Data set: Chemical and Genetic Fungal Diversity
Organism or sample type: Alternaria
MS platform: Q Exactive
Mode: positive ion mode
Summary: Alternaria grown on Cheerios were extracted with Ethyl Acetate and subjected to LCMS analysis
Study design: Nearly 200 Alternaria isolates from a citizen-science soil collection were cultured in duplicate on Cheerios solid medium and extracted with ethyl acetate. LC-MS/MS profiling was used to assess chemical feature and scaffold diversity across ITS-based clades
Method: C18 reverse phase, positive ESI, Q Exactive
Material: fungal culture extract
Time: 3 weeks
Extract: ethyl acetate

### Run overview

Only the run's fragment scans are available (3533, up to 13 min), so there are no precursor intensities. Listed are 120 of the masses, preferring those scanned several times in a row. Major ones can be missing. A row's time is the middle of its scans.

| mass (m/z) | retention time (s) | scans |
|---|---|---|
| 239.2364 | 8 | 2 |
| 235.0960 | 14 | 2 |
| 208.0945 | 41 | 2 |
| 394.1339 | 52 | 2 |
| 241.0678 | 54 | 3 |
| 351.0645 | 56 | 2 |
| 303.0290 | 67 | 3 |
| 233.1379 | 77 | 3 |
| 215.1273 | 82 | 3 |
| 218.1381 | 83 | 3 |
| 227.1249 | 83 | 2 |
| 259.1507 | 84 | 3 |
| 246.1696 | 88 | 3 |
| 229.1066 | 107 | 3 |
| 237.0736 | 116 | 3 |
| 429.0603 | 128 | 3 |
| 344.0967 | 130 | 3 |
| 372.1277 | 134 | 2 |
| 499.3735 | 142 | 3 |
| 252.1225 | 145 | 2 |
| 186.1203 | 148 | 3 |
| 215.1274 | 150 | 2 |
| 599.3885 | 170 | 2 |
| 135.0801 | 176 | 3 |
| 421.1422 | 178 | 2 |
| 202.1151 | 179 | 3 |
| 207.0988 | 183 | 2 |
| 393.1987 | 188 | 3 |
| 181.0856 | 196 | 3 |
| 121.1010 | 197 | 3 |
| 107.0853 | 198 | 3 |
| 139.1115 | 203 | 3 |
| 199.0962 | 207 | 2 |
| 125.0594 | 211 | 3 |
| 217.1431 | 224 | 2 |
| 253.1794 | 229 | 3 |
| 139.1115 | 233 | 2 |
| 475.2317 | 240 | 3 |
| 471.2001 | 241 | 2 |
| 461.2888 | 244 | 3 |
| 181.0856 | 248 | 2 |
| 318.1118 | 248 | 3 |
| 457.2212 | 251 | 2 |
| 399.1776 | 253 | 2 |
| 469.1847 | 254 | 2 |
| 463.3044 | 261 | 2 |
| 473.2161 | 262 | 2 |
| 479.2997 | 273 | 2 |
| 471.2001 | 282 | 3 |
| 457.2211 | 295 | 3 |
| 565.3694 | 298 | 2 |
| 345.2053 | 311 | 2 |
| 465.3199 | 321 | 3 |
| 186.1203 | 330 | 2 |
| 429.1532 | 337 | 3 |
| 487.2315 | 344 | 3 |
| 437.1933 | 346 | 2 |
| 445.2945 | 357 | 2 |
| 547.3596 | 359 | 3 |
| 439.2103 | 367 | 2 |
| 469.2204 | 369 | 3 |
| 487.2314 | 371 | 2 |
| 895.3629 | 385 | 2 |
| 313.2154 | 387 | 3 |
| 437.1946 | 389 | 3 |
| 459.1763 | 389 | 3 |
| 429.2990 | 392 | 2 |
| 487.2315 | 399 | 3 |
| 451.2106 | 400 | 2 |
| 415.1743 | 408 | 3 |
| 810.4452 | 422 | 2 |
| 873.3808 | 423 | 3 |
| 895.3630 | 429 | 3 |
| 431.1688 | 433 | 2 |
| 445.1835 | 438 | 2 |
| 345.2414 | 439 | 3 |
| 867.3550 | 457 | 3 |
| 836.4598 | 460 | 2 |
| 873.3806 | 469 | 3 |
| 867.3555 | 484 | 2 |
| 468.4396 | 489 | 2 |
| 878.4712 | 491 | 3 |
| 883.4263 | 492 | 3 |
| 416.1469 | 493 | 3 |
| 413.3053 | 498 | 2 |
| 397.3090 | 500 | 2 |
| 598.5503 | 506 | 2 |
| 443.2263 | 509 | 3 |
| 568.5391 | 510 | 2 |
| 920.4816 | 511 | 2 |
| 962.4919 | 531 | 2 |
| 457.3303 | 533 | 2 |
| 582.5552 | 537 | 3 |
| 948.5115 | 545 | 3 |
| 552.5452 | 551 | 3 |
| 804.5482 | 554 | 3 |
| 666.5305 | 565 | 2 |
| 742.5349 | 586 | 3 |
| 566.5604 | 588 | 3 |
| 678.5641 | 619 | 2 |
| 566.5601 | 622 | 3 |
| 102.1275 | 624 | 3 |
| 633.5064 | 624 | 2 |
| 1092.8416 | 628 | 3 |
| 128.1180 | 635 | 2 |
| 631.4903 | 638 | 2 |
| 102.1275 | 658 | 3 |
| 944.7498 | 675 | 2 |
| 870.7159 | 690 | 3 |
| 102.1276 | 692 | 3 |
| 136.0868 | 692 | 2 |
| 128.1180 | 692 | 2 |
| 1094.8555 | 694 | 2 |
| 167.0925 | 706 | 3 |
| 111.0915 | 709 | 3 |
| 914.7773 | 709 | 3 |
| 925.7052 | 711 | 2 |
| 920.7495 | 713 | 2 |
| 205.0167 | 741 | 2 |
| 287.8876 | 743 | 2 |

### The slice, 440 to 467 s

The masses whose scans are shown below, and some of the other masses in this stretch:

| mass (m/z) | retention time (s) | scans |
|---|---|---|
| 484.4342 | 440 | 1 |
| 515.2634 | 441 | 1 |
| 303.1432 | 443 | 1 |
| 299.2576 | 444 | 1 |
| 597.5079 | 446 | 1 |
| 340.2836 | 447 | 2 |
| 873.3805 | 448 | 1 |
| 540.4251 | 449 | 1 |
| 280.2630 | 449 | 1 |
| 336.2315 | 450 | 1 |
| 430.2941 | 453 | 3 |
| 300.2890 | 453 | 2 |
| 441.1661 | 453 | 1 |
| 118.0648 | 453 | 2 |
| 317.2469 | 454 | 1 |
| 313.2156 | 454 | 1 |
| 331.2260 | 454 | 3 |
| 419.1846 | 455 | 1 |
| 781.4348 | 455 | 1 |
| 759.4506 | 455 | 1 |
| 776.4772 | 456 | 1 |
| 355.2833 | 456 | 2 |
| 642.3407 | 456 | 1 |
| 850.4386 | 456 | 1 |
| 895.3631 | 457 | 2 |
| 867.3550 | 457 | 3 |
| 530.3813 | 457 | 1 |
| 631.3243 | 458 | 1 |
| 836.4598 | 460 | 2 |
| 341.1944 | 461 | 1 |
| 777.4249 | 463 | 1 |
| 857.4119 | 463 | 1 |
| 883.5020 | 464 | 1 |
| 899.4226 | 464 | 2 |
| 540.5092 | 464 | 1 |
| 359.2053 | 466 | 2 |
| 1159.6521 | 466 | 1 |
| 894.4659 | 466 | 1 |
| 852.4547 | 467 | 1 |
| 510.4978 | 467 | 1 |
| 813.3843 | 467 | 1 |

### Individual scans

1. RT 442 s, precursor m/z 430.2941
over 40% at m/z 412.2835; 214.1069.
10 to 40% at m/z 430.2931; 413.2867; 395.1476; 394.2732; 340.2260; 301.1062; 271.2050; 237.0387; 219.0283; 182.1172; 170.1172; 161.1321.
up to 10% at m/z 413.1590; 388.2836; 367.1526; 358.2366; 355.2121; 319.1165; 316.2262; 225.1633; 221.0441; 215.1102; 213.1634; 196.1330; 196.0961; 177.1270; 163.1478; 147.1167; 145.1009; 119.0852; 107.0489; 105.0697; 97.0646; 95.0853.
C26H39NO4, [M+H]+: CCC(C)c1c(O)c(C(=O)C2C3C(C)CC(C)CC3C=CC2C2(C)OC2C)c(O)n1C or an isomer (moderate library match).
Peaks: 430.2931 C26H40NO4+ (precursor) | 412.2835 C26H38NO3+ (H2O lost) | 394.2732 C26H36NO2+ (2 H2O lost) | 388.2836 C24H38NO3+ (C2H2O lost) | 358.2366 C22H32NO3+ (C4H8O lost) | 340.2260 C22H30NO2+ (C4H10O2 lost) | 316.2262 C20H30NO2+ | 225.1633 C17H21+ | 214.1069 C10H16NO4+ | 213.1634 C16H21+ | 196.1330 C11H18NO2+ | 196.0961 C10H14NO3+ | 182.1172 C10H16NO2+ | 170.1172 C9H16NO2+ | 163.1478 C12H19+ | 161.1321 C12H17+ | 147.1167 C11H15+ | 145.1009 C11H13+ | 119.0852 C9H11+ | 105.0697 C8H9+ | 97.0646 C6H9O+ | 95.0853 C7H11+

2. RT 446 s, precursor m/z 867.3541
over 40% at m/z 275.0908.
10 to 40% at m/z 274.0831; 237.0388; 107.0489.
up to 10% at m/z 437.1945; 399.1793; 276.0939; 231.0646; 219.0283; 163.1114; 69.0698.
Fragments with one fitting formula: 107.0489 C7H7O+, 69.0698 C5H9+.

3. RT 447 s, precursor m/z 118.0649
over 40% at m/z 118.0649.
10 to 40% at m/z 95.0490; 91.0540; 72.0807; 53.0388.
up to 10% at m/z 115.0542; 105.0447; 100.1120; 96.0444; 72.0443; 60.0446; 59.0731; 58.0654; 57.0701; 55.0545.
Composition C8H8N+; not identified further. This scan alone may not settle the call.

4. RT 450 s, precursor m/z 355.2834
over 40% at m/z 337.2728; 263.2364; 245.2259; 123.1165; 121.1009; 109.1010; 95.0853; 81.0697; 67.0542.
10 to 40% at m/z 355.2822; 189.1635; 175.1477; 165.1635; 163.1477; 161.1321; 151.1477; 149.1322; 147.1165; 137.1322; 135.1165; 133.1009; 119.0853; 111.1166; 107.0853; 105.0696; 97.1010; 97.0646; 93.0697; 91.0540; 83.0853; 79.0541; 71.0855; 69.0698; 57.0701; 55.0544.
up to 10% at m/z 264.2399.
C21H39O4+; most likely C21H38O4 as [M+H]+. No structure assigned. Confidence 0.97.
Peaks: 355.2822 C21H39O4+ (precursor) | 337.2728 C21H37O3+ (H2O lost) | 263.2364 C18H31O+ (C3H8O3 lost) | 245.2259 C18H29+ | 189.1635 C14H21+ | 175.1477 C13H19+ | 165.1635 C12H21+ | 163.1477 C12H19+ | 161.1321 C12H17+ | 151.1477 C11H19+ | 149.1322 C11H17+ | 147.1165 C11H15+ | 137.1322 C10H17+ | 135.1165 C10H15+ | 133.1009 C10H13+ | 123.1165 C9H15+ | 119.0853 C9H11+ | 111.1166 C8H15+ | 109.1010 C8H13+ | 107.0853 C8H11+ | 105.0696 C8H9+ | 97.1010 C7H13+ | 97.0646 C6H9O+ | 95.0853 C7H11+ | 93.0697 C7H9+ | 91.0540 C7H7+ | 83.0853 C6H11+ | 81.0697 C6H9+ | 79.0541 C6H7+ | 71.0855 C5H11+ | 69.0698 C5H9+ | 67.0542 C5H7+ | 57.0701 C4H9+ | 55.0544 C4H7+

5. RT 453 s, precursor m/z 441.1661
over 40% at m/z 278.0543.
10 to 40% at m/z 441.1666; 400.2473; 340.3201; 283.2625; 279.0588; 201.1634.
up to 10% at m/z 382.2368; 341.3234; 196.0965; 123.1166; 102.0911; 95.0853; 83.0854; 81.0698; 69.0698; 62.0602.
Fragments with one fitting formula: 102.0911 C5H12NO+, 83.0854 C6H11+, 81.0698 C6H9+, 69.0698 C5H9+.

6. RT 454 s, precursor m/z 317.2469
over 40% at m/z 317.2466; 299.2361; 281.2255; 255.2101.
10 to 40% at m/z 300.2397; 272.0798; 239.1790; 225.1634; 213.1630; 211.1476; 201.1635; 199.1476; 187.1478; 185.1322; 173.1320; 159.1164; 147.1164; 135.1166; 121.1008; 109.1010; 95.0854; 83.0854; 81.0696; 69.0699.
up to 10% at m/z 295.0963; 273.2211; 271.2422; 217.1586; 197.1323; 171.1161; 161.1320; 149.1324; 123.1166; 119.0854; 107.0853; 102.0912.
C21H33O2+; most likely C21H32O2 as [M+H]+. No structure assigned. Confidence 0.73.
Peaks: 317.2466 C21H33O2+ (precursor) | 299.2361 C21H31O+ (H2O lost) | 281.2255 C21H29+ (2 H2O lost) | 273.2211 C19H29O+ (C2H4O lost) | 271.2422 C20H31+ (CH2O2 lost) | 255.2101 C19H27+ (C2H6O2 lost) | 239.1790 C18H23+ | 217.1586 C15H21O+ | 213.1630 C16H21+ | 201.1635 C15H21+ | 199.1476 C15H19+ | 187.1478 C14H19+ | 185.1322 C14H17+ | 173.1320 C13H17+ | 171.1161 C13H15+ | 161.1320 C12H17+ | 159.1164 C12H15+ | 149.1324 C11H17+ | 147.1164 C11H15+ | 135.1166 C10H15+ | 123.1166 C9H15+ | 119.0854 C9H11+ | 109.1010 C8H13+ | 107.0853 C8H11+ | 95.0854 C7H11+ | 83.0854 C6H11+ | 81.0696 C6H9+ | 69.0699 C5H9+
Ranked candidates for C21H32O2 [M+H]+: 5beta-pregnan-3,20-dione, CC(=O)C1CCC2C3CCC4CC(=O)CCC4(C)C3CCC12C: 0.16 | CC12CCC(O)CC1=CCC1C2CCC2(C)C(CC=O)CCC12: 0.04 | something else: 0.80

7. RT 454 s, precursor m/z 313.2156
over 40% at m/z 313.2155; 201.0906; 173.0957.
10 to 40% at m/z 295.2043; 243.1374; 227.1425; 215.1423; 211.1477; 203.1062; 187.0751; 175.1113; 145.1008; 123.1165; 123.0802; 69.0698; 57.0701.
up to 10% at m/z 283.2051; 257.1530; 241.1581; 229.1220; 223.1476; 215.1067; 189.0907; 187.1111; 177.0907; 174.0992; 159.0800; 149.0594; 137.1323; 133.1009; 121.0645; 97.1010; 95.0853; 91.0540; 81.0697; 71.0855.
Composition C21H29O2+; not identified further. Confidence 0.98.
Peaks: 313.2155 C21H29O2+ (precursor) | 295.2043 C21H27O+ (H2O lost) | 283.2051 C20H27O+ (CH2O lost) | 257.1530 C17H21O2+ (C4H8 lost) | 243.1374 C16H19O2+ (C5H10 lost) | 241.1581 C17H21O+ (C4H8O lost) | 229.1220 C15H17O2+ (C6H12 lost) | 227.1425 C16H19O+ (C5H10O lost) | 223.1476 C17H19+ (C4H10O2 lost) | 215.1423 C15H19O+ (C6H10O lost) | 215.1067 C14H15O2+ (C7H14 lost) | 211.1477 C16H19+ | 203.1062 C13H15O2+ | 201.0906 C13H13O2+ | 189.0907 C12H13O2+ | 187.1111 C13H15O+ | 187.0751 C12H11O2+ | 177.0907 C11H13O2+ | 175.1113 C12H15O+ | 173.0957 C12H13O+ | 159.0800 C11H11O+ | 149.0594 C9H9O2+ | 145.1008 C11H13+ | 137.1323 C10H17+ | 133.1009 C10H13+ | 123.1165 C9H15+ | 123.0802 C8H11O+ | 121.0645 C8H9O+ | 97.1010 C7H13+ | 95.0853 C7H11+ | 91.0540 C7H7+ | 81.0697 C6H9+ | 71.0855 C5H11+ | 69.0698 C5H9+ | 57.0701 C4H9+

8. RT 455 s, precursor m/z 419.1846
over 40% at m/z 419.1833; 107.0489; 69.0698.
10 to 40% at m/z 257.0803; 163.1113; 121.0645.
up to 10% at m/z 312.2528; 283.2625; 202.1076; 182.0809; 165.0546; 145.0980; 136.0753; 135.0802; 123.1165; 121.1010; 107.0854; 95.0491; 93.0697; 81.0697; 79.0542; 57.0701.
Formula candidates: C26H27O5+, score 0.73. If C26H27O5+: fragment formulas: 257.0803 C15H13O4+, 165.0546 C9H9O3+, 163.1113 C11H15O+, 135.0802 C9H11O+, 123.1165 C9H15+, 121.0645 C8H9O+, 107.0854 C8H11+, 107.0489 C7H7O+, 95.0491 C6H7O+, 93.0697 C7H9+, 81.0697 C6H9+, 79.0542 C6H7+, 69.0698 C5H9+, 57.0701 C4H9+.

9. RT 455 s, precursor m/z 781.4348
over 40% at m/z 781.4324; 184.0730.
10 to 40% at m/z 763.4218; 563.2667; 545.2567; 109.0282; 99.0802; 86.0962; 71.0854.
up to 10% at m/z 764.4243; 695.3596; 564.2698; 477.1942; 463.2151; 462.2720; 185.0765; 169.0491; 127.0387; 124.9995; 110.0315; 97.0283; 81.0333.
Fragments with one fitting formula: 169.0491 C8H9O4+, 127.0387 C6H7O3+, 109.0282 C6H5O2+, 99.0802 C6H11O+, 86.0962 C5H12N+, 71.0854 C5H11+.

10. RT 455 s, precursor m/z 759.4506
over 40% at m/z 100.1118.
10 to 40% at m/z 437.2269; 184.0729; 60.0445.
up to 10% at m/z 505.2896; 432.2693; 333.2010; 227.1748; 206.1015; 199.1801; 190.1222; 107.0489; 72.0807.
Best ion formula, uncertain: C40H63N4O10+. Confidence 0.51.
Peaks: 505.2896 C27H41N2O7+ | 437.2269 C22H33N2O7+ | 432.2693 C20H38N3O7+ | 333.2010 C15H29N2O6+ | 227.1748 C12H23N2O2+ | 206.1015 C8H16NO5+ | 199.1801 C11H23N2O+ | 190.1222 C12H16NO+ | 107.0489 C7H7O+ | 100.1118 C6H14N+ | 72.0807 C4H10N+ | 60.0445 C2H6NO+

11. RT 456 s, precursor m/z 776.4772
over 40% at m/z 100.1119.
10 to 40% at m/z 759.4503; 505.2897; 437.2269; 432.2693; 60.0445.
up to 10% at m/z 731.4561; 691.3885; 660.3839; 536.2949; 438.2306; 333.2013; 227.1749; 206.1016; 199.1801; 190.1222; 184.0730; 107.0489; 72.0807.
Losses from the precursor: NH3 to 759.4503. Fragments with one fitting formula: 107.0489 C7H7O+, 100.1119 C6H14N+, 60.0445 C2H6NO+.

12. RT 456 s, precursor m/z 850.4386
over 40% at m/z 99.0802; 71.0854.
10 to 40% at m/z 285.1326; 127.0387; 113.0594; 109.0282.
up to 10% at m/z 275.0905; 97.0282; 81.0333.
Best ion formula, uncertain: C40H68NO18+. This ion alone may not settle the call. Confidence 0.54.
Peaks: 285.1326 C14H21O6+ | 275.0905 C15H15O5+ | 127.0387 C6H7O3+ | 113.0594 C6H9O2+ | 109.0282 C6H5O2+ | 99.0802 C6H11O+ | 97.0282 C5H5O2+ | 81.0333 C5H5O+ | 71.0854 C5H11+

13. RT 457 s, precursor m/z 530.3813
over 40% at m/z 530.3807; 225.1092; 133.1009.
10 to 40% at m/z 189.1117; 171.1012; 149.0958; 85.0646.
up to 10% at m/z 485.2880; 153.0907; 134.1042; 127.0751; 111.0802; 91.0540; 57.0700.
Fragments with one fitting formula: 171.1012 C9H15O3+, 149.0958 C10H13O+, 133.1009 C10H13+, 111.0802 C7H11O+, 91.0540 C7H7+, 85.0646 C5H9O+.

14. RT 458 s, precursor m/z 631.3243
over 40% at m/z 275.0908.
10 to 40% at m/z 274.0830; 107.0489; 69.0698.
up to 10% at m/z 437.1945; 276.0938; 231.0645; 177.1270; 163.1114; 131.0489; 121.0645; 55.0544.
Formula candidates: C38H47O8+, score 0.53; C30H51N2O10S+, score 0.36. The first would be C38H46O8 as [M+H]+. If C38H47O8+: fragment formulas: 437.1945 C26H29O6+, 275.0908 C15H15O5+, 231.0645 C13H11O4+, 177.1270 C12H17O+, 163.1114 C11H15O+, 131.0489 C9H7O+, 121.0645 C8H9O+, 107.0489 C7H7O+, 69.0698 C5H9+, 55.0544 C4H7+.

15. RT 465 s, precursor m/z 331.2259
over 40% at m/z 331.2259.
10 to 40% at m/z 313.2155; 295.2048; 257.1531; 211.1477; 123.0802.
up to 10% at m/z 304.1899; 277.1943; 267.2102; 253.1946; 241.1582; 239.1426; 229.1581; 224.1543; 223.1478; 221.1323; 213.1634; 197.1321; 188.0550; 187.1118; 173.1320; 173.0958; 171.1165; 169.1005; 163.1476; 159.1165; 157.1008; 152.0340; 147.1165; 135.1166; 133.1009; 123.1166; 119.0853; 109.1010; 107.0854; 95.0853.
Composition C21H31O3+; not identified further. Confidence 1.00.
Peaks: 331.2259 C21H31O3+ (precursor) | 313.2155 C21H29O2+ (H2O lost) | 295.2048 C21H27O+ (2 H2O lost) | 277.1943 C21H25+ (3 H2O lost) | 267.2102 C20H27+ (CH2O2 + H2O lost) | 257.1531 C17H21O2+ (C4H10O lost) | 253.1946 C19H25+ (C2H6O3 lost) | 241.1582 C17H21O+ (C4H10O2 lost) | 229.1581 C16H21O+ | 213.1634 C16H21+ | 211.1477 C16H19+ | 197.1321 C15H17+ | 187.1118 C13H15O+ | 173.1320 C13H17+ | 173.0958 C12H13O+ | 171.1165 C13H15+ | 169.1005 C13H13+ | 163.1476 C12H19+ | 159.1165 C12H15+ | 157.1008 C12H13+ | 147.1165 C11H15+ | 135.1166 C10H15+ | 133.1009 C10H13+ | 123.1166 C9H15+ | 123.0802 C8H11O+ | 119.0853 C9H11+ | 109.1010 C8H13+ | 107.0854 C8H11+ | 95.0853 C7H11+

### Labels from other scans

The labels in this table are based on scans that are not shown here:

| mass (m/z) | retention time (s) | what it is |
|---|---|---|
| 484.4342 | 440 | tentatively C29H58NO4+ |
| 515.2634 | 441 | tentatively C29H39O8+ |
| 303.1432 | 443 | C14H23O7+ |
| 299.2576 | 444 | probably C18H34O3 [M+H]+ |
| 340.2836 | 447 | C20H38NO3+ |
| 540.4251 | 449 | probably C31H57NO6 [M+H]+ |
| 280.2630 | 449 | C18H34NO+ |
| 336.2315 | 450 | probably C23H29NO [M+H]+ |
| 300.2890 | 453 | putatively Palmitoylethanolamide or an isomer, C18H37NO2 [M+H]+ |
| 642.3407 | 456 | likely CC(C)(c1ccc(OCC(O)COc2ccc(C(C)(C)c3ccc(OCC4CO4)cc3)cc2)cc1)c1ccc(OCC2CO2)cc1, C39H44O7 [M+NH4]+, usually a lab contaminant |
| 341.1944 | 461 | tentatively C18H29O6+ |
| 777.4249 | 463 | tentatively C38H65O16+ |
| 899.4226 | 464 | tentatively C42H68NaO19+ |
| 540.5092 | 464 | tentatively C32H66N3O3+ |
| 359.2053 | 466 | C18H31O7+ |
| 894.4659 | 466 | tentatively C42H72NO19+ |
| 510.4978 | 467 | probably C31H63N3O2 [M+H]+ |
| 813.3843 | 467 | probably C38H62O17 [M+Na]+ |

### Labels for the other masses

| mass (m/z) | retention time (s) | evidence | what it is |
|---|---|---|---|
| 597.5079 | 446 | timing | probably [2M+H]+ of the molecule that gives 299.2576 (C18H34O3) |
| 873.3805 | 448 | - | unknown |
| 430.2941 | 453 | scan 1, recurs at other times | tentatively CCC(C)c1c(O)c(C(=O)C2C3C(C)CC(C)CC3C=CC2C2(C)OC2C)c(O)n1C or an isomer, C26H39NO4 [M+H]+ (perhaps background, or a peak's tail) |
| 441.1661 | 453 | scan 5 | unknown |
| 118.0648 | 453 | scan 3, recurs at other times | probably C8H8N+ (perhaps background, or a peak's tail) |
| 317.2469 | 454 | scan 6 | probably C21H32O2 [M+H]+ |
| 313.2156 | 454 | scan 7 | C21H29O2+ |
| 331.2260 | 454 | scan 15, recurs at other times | C21H31O3+ (perhaps background, or a peak's tail) |
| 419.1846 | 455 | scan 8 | unknown |
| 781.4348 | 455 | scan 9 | unknown |
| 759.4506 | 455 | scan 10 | tentatively C40H63N4O10+ |
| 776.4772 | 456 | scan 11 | unknown |
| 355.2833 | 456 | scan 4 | probably C21H38O4 [M+H]+ |
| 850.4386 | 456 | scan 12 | tentatively C40H68NO18+ |
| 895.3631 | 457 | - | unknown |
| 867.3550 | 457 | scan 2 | unknown |
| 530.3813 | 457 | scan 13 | unknown |
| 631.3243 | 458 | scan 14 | unknown |
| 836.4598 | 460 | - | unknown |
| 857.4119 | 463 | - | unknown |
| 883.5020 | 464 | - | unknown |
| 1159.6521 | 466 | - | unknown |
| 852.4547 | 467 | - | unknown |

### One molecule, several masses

- At 444 s, 2 masses probably come from one molecule, C18H34O3: 299.2576 [M+H]+ and 597.5079 [2M+H]+.